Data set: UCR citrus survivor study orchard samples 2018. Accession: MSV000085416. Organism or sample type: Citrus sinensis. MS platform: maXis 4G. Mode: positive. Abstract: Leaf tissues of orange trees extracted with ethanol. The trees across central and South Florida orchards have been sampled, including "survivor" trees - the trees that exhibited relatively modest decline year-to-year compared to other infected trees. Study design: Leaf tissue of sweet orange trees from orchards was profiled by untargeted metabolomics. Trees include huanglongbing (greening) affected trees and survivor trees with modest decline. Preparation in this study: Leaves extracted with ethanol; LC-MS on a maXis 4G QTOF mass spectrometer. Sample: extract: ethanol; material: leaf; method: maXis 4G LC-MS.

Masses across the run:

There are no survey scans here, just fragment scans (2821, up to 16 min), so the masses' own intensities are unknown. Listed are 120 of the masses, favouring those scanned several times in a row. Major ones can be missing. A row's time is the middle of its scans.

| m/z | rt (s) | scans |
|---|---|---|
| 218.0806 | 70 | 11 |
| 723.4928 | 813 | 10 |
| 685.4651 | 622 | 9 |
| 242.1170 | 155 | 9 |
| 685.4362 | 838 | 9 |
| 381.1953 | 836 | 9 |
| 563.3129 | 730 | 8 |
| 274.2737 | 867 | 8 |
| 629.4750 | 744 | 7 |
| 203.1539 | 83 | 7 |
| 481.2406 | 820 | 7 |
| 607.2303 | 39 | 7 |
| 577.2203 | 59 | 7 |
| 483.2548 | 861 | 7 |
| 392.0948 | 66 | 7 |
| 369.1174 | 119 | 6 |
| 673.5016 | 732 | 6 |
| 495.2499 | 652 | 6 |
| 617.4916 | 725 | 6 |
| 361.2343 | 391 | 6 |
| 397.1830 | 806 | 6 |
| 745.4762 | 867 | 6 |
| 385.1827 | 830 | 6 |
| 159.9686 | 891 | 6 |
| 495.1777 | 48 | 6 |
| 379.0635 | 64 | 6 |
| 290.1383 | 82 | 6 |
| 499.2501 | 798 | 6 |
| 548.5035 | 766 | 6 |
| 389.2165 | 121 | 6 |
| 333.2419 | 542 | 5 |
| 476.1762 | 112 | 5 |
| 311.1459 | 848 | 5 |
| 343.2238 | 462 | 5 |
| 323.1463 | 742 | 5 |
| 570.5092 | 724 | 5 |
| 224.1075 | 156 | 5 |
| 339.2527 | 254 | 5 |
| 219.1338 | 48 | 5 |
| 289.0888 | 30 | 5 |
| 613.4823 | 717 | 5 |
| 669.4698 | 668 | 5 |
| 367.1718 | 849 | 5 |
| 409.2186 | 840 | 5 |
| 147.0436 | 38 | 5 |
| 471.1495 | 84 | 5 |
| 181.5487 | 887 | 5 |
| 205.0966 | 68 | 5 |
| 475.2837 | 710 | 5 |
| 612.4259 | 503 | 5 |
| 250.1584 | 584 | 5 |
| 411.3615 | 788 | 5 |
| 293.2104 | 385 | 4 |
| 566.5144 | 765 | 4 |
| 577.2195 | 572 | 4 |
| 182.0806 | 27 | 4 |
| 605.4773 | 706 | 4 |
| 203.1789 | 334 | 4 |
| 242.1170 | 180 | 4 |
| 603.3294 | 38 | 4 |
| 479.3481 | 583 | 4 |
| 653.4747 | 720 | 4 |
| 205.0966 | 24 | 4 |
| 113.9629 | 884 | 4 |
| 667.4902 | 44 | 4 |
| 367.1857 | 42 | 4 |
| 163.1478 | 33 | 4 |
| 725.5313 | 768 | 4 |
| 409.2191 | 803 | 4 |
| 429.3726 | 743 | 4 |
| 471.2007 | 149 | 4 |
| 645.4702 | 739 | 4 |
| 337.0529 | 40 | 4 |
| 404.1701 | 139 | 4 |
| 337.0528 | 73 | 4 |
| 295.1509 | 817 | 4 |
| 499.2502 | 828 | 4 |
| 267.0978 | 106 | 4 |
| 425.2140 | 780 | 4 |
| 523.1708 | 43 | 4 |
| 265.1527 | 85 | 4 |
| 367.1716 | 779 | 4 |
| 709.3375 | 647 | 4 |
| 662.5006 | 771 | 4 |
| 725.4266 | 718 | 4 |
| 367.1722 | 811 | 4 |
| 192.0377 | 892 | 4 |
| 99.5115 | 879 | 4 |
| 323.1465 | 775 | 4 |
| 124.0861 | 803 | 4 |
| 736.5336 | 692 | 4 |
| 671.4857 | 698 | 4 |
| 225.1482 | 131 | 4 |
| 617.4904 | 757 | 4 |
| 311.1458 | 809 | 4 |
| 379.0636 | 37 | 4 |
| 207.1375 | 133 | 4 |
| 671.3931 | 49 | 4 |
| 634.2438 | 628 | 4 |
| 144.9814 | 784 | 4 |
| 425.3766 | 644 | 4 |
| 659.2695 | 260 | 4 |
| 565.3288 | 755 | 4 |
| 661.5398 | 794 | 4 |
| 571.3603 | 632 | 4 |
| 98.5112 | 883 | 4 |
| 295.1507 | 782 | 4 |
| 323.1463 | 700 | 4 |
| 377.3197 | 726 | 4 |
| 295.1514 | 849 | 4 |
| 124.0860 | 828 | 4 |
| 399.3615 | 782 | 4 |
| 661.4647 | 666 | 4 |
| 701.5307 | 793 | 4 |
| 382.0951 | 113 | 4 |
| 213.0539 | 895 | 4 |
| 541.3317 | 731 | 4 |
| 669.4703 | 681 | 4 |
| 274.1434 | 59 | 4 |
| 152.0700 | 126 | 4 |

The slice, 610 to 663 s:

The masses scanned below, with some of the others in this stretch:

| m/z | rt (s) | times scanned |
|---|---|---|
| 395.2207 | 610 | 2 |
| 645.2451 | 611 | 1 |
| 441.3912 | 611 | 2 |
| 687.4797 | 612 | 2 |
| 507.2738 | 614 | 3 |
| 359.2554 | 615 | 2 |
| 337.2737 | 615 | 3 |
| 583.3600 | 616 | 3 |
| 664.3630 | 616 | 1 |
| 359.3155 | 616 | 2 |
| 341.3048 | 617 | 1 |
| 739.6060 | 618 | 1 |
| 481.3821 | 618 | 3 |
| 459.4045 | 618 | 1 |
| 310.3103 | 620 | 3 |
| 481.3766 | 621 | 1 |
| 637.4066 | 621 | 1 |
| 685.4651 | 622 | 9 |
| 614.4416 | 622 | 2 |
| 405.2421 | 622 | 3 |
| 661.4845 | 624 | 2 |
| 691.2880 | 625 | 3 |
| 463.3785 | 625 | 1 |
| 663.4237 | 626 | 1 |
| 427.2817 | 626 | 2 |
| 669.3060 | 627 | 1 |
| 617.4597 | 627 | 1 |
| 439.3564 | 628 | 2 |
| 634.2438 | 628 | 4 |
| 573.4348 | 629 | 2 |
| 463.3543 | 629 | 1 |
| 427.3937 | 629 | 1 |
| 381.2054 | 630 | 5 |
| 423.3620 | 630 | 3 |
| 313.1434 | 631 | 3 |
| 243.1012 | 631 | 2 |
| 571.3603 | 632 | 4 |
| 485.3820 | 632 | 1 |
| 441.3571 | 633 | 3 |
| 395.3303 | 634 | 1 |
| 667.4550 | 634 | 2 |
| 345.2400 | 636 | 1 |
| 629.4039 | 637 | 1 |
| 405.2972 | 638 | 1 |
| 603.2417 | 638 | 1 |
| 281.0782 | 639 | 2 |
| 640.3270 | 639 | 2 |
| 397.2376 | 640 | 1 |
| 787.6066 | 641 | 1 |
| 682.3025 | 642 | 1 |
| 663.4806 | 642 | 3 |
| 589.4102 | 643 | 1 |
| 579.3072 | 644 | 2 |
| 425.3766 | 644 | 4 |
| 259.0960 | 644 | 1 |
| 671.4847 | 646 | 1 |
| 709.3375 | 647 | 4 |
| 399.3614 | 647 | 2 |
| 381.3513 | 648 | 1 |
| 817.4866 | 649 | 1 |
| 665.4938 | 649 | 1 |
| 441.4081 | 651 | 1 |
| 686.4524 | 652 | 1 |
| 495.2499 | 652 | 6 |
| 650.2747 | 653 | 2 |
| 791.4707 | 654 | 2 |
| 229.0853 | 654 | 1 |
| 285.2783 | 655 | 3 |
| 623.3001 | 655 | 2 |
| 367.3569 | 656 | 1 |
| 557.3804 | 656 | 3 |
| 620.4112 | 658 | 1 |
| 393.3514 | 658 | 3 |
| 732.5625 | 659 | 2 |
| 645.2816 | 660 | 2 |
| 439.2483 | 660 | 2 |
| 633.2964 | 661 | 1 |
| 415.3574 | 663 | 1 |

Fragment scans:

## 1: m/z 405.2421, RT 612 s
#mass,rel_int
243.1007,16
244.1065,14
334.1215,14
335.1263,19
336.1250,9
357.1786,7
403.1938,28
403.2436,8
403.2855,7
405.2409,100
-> No confident match or formula.

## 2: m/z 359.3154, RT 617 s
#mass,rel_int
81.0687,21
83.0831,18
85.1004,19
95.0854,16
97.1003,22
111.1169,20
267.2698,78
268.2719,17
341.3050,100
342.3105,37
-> Ion formula C21H43O4+; adduct and structure open. This scan alone may not settle the call. Estimated probability 0.98.
Peaks:
  m/z 341.3050 C21H41O3+
  m/z 111.1169 C8H15+
  m/z 97.1003 C7H13+
  m/z 95.0854 C7H11+
  m/z 85.1004 C6H13+
  m/z 81.0687 C6H9+

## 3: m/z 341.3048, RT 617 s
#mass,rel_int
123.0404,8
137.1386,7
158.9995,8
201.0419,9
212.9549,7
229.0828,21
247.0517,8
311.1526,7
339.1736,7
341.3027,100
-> Ion formula probably C21H41O3+. This scan alone may not settle the call.

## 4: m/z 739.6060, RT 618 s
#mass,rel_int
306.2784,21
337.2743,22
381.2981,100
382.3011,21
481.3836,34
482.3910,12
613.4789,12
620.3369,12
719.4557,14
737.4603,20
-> Ion formula probably C42H84NaO8+. This scan alone may not settle the call. Estimated probability 0.86.
Peaks:
  m/z 481.3836 C27H54NaO5+
  m/z 381.2981 C23H41O4+

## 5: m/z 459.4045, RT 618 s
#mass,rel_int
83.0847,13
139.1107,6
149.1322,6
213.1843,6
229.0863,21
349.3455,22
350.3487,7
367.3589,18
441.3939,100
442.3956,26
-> A weak lead: MG 24:0;O, C27H54O5, [M+H]+. Estimated probability 0.53.
Peaks:
  m/z 441.3939 C27H53O4+
  m/z 349.3455 C24H45O+
  m/z 213.1843 C13H25O2+
  m/z 149.1322 C11H17+
  m/z 139.1107 C9H15O+
  m/z 83.0847 C6H11+

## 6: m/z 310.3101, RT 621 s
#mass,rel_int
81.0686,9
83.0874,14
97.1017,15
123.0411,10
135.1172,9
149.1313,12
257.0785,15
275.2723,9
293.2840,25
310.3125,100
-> Mass differences fit NH3 to 293.2840, H2O + NH3 to 275.2723.

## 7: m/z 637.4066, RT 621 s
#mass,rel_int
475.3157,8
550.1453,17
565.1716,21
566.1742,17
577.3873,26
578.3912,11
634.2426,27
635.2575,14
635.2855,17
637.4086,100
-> Unknown.

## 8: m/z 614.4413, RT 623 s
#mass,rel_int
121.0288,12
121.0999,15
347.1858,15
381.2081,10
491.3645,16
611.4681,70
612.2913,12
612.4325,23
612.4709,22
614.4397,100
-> Ion formula probably C37H60NO6+. This scan alone may not settle the call.

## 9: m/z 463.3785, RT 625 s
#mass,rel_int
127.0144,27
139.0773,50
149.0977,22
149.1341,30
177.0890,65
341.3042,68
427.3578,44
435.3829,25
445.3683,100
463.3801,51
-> Mass differences fit H2O to 445.3683, CO to 435.3829, 2 H2O to 427.3578.

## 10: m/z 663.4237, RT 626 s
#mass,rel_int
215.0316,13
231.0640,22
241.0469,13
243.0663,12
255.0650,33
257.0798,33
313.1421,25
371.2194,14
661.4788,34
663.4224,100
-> Unassigned.

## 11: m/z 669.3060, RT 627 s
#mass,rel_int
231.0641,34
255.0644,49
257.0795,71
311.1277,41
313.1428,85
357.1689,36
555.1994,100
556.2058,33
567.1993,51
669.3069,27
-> Ion formula probably C40H45O9+. Estimated probability 0.63.
Peaks:
  m/z 669.3069 precursor
  m/z 567.1993 C34H31O8+
  m/z 556.2058 C33H32O8+•
  m/z 555.1994 C33H31O8+
  m/z 357.1689 C21H25O5+
  m/z 313.1428 C19H21O4+
  m/z 311.1277 C19H19O4+
  m/z 257.0795 C15H13O4+
  m/z 255.0644 C15H11O4+
  m/z 231.0641 C13H11O4+

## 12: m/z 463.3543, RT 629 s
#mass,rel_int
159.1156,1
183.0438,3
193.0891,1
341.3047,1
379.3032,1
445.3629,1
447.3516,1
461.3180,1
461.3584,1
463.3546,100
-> Ion formula probably C30H48NaO2+. Another ion of the same compound would help confirm this.

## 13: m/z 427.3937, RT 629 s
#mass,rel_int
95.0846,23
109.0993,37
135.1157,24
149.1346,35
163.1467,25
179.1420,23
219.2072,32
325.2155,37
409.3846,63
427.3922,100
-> Ion formula probably C30H51O+.

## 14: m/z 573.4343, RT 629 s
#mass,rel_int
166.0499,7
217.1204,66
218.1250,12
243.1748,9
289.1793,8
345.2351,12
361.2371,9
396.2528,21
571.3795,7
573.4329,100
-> Ion formula probably C30H62NaO8+. Another ion of the same compound would help confirm this.

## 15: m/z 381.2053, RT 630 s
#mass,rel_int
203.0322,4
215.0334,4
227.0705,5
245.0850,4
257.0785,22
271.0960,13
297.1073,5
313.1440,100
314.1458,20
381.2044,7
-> Ion formula probably C24H29O4+. This scan alone may not settle the call.

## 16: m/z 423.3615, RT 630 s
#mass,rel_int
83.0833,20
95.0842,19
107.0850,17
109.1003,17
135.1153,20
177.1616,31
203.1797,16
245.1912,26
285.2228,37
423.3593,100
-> Ion formula C30H47O+; adduct and structure open. This scan alone may not settle the call.

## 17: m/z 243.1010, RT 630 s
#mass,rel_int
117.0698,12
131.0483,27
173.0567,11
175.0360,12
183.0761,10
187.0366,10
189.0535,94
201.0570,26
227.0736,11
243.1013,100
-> Ion formula C15H15O3+; adduct and structure open. Estimated probability 0.99. Class: Coumarins and derivatives.
Ranked candidates for C15H16O4 [M+H-H2O]+:
  Auraptenol, C=C(C)C(O)Cc1c(OC)ccc2ccc(=O)oc12: 21%
  Micromarin F, COc1ccc2ccc(=O)oc2c1CC=C(C)CO: 7%
  something else: 72%
Peaks:
  m/z 243.1013 precursor
  m/z 189.0535 C11H9O3+
  m/z 131.0483 C9H7O+
  m/z 117.0698 C9H9+

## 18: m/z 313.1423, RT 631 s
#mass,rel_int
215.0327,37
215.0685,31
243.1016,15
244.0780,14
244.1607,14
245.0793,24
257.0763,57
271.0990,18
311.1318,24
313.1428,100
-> Ion C19H21O4+, likely [M+H]+ of C19H20O4; structure open.

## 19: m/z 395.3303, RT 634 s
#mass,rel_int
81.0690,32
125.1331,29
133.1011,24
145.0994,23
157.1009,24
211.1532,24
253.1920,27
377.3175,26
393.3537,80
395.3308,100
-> Ion formula C28H43O+; adduct and structure open.

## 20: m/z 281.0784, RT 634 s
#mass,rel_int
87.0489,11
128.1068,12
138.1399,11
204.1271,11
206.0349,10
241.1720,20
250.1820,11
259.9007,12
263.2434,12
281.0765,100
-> Ion formula probably C15H14NaO4+. This scan alone may not settle the call.

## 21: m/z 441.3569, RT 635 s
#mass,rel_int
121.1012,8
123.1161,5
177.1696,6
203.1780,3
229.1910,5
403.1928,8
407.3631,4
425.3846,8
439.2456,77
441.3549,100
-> Low-mass fragments fit 123.1161 C9H15+, 121.1012 C9H13+.

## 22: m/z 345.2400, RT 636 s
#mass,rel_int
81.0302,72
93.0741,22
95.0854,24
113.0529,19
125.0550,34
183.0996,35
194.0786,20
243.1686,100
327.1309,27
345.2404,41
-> Ion formula probably C20H34NaO3+. This scan alone may not settle the call. Much of the strong signal is not assigned to this ion.

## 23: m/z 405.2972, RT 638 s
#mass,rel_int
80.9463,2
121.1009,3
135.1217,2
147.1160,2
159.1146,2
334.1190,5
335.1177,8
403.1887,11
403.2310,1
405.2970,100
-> Low-mass fragments fit 147.1160 C11H15+, 121.1009 C9H13+.

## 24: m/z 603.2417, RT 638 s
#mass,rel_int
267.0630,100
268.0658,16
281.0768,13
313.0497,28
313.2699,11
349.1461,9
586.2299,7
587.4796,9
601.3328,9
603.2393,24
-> Ion formula probably C31H39O12+. Estimated probability 0.59.
Peaks:
  m/z 603.2393 precursor
  m/z 349.1461 C15H25O9+
  m/z 267.0630 C16H11O4+

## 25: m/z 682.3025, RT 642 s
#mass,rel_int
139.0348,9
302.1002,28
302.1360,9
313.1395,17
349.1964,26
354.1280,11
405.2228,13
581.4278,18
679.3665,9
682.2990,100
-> Ion formula probably C40H44NO9+. This scan alone may not settle the call.

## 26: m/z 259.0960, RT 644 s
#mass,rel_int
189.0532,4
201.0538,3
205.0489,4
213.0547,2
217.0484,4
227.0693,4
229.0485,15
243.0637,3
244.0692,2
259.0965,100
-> Ion formula C15H15O4+; adduct and structure open. Estimated probability 1.00. Class: Coumarins and derivatives.
Peaks:
  m/z 259.0965 precursor
  m/z 243.0637 C14H11O4+
  m/z 229.0485 C13H9O4+
  m/z 227.0693 C14H11O3+
  m/z 217.0484 C12H9O4+
  m/z 205.0489 C11H9O4+
  m/z 201.0538 C12H9O3+
  m/z 189.0532 C11H9O3+

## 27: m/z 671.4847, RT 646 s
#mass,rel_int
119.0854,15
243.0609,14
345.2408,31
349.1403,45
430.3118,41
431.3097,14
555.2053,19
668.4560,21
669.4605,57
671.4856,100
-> Low-mass fragments fit 119.0854 C9H11+.

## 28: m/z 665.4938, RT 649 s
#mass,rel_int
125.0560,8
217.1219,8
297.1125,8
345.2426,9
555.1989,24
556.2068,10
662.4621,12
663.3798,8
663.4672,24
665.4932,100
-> Unknown.

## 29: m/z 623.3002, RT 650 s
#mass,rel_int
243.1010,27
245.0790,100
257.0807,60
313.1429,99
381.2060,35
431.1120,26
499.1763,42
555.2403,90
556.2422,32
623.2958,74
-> Ion C39H43O7+, likely [M+H]+ of C39H42O7; structure open. Estimated probability 0.91.
Peaks:
  m/z 623.2958 precursor
  m/z 431.1120 C25H19O7+
  m/z 381.2060 C24H29O4+
  m/z 313.1429 C19H21O4+
  m/z 257.0807 C15H13O4+
  m/z 245.0790 C14H13O4+
  m/z 243.1010 C15H15O3+

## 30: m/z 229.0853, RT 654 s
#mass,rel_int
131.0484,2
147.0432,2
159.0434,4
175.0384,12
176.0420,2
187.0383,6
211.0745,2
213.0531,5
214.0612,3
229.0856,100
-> Ion formula C14H13O3+; adduct and structure open. Estimated probability 1.00. Class: Coumarins and derivatives.
Peaks:
  m/z 229.0856 precursor
  m/z 214.0612 C13H10O3+•
  m/z 213.0531 C13H9O3+
  m/z 211.0745 C14H11O2+
  m/z 187.0383 C11H7O3+
  m/z 175.0384 C10H7O3+
  m/z 159.0434 C10H7O2+
  m/z 147.0432 C9H7O2+
  m/z 131.0484 C9H7O+

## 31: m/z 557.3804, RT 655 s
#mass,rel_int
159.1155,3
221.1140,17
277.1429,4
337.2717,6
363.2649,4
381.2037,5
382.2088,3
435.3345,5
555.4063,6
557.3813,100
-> Ion formula probably C34H53O6+. This scan alone may not settle the call.

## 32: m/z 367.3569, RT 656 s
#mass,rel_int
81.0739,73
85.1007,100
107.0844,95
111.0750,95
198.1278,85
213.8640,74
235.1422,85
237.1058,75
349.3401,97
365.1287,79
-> Ion formula probably C24H47O2+. Much of the strong signal is not assigned to this ion.

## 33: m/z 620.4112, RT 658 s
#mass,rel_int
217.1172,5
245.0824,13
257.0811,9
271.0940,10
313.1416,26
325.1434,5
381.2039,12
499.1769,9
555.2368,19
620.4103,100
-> Unknown.

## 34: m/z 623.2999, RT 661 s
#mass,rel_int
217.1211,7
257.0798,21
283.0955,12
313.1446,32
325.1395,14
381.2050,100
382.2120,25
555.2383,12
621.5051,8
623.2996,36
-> Ion C39H43O7+, likely [M+H]+ of C39H42O7; structure open. This scan alone may not settle the call. Estimated probability 0.75.
Peaks:
  m/z 623.2996 precursor
  m/z 382.2120 C24H30O4+•
  m/z 381.2050 C24H29O4+
  m/z 283.0955 C17H15O4+
  m/z 257.0798 C15H13O4+
  m/z 217.1211 C14H17O2+

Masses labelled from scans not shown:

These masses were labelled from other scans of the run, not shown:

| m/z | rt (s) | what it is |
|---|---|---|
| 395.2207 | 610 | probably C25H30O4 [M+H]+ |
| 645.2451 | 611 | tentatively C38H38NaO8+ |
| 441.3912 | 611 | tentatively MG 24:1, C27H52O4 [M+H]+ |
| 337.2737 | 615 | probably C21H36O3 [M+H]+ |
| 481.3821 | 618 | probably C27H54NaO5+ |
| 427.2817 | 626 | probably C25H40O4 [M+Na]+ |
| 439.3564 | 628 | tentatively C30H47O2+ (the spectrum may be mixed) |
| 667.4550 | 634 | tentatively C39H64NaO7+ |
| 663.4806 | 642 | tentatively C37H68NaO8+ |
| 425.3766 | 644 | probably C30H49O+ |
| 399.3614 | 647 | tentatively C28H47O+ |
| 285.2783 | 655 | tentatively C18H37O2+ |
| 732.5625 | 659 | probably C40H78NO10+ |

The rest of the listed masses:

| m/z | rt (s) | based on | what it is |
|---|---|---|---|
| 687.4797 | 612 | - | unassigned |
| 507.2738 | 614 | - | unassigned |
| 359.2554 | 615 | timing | probably [M+Na]+ of the molecule that gives 337.2737 (C21H36O3) |
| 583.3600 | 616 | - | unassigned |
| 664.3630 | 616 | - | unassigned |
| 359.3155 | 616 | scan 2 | probably C21H43O4+ |
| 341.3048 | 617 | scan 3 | tentatively C21H41O3+ |
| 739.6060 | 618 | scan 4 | tentatively C42H84NaO8+ |
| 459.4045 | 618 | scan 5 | tentatively MG 24:0;O, C27H54O5 [M+H]+ |
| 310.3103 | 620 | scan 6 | unassigned |
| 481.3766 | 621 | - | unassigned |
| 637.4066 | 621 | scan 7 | unassigned |
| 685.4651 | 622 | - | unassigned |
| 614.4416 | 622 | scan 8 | tentatively C37H60NO6+ |
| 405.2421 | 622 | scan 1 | unassigned |
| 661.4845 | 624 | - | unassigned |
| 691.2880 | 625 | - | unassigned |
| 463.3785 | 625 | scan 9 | unassigned |
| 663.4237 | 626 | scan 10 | unassigned |
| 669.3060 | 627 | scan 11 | tentatively C40H45O9+ |
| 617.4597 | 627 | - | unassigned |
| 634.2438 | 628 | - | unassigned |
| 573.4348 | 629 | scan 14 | tentatively C30H62NaO8+ |
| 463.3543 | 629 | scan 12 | tentatively C30H48NaO2+ |
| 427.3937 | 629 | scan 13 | tentatively C30H51O+ |
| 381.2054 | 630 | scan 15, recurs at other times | tentatively C24H29O4+ (perhaps background, or a peak's tail) |
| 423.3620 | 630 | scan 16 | probably C30H47O+ |
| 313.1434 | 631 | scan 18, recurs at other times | probably C19H20O4 [M+H]+ (perhaps background, or a peak's tail) |
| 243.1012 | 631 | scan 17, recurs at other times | C15H15O3+ (perhaps background, or a peak's tail) |
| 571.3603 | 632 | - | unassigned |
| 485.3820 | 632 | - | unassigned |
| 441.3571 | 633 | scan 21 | unassigned |
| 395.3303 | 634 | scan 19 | probably C28H43O+ |
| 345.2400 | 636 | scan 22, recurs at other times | tentatively C20H34NaO3+ (the spectrum may be mixed) (perhaps background, or a peak's tail) |
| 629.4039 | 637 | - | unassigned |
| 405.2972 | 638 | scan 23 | unassigned |
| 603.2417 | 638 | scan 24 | tentatively C31H39O12+ |
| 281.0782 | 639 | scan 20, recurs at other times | tentatively C15H14NaO4+ (perhaps background, or a peak's tail) |
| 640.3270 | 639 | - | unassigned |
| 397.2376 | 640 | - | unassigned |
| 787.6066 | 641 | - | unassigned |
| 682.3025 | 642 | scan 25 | tentatively C40H44NO9+ |
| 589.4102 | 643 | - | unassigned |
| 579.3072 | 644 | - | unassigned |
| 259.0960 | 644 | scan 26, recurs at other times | C15H15O4+ (perhaps background, or a peak's tail) |
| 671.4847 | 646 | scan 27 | unassigned |
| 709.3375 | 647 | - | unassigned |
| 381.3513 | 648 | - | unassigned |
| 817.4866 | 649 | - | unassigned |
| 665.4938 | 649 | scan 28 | unassigned |
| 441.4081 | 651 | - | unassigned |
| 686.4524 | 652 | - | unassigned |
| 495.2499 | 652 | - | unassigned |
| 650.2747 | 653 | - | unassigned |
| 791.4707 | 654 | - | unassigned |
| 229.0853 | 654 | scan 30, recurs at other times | C14H13O3+ (perhaps background, or a peak's tail) |
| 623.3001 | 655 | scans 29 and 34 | probably C39H42O7 [M+H]+ |
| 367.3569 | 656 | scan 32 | tentatively C24H47O2+ (the spectrum may be mixed) |
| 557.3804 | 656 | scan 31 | tentatively C34H53O6+ |
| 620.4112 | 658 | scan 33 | unassigned |
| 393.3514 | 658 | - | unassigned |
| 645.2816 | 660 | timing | probably [M+Na]+ of the molecule that gives 623.3001 (C39H42O7) |
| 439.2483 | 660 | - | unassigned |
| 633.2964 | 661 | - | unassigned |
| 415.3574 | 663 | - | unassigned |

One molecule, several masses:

- At 615 s, 2 masses probably come from one molecule, C21H36O3: 337.2737 [M+H]+ and 359.2554 [M+Na]+.
- At 655 s, 2 masses probably come from one molecule, C39H42O7: 623.3001 [M+H]+ and 645.2816 [M+Na]+.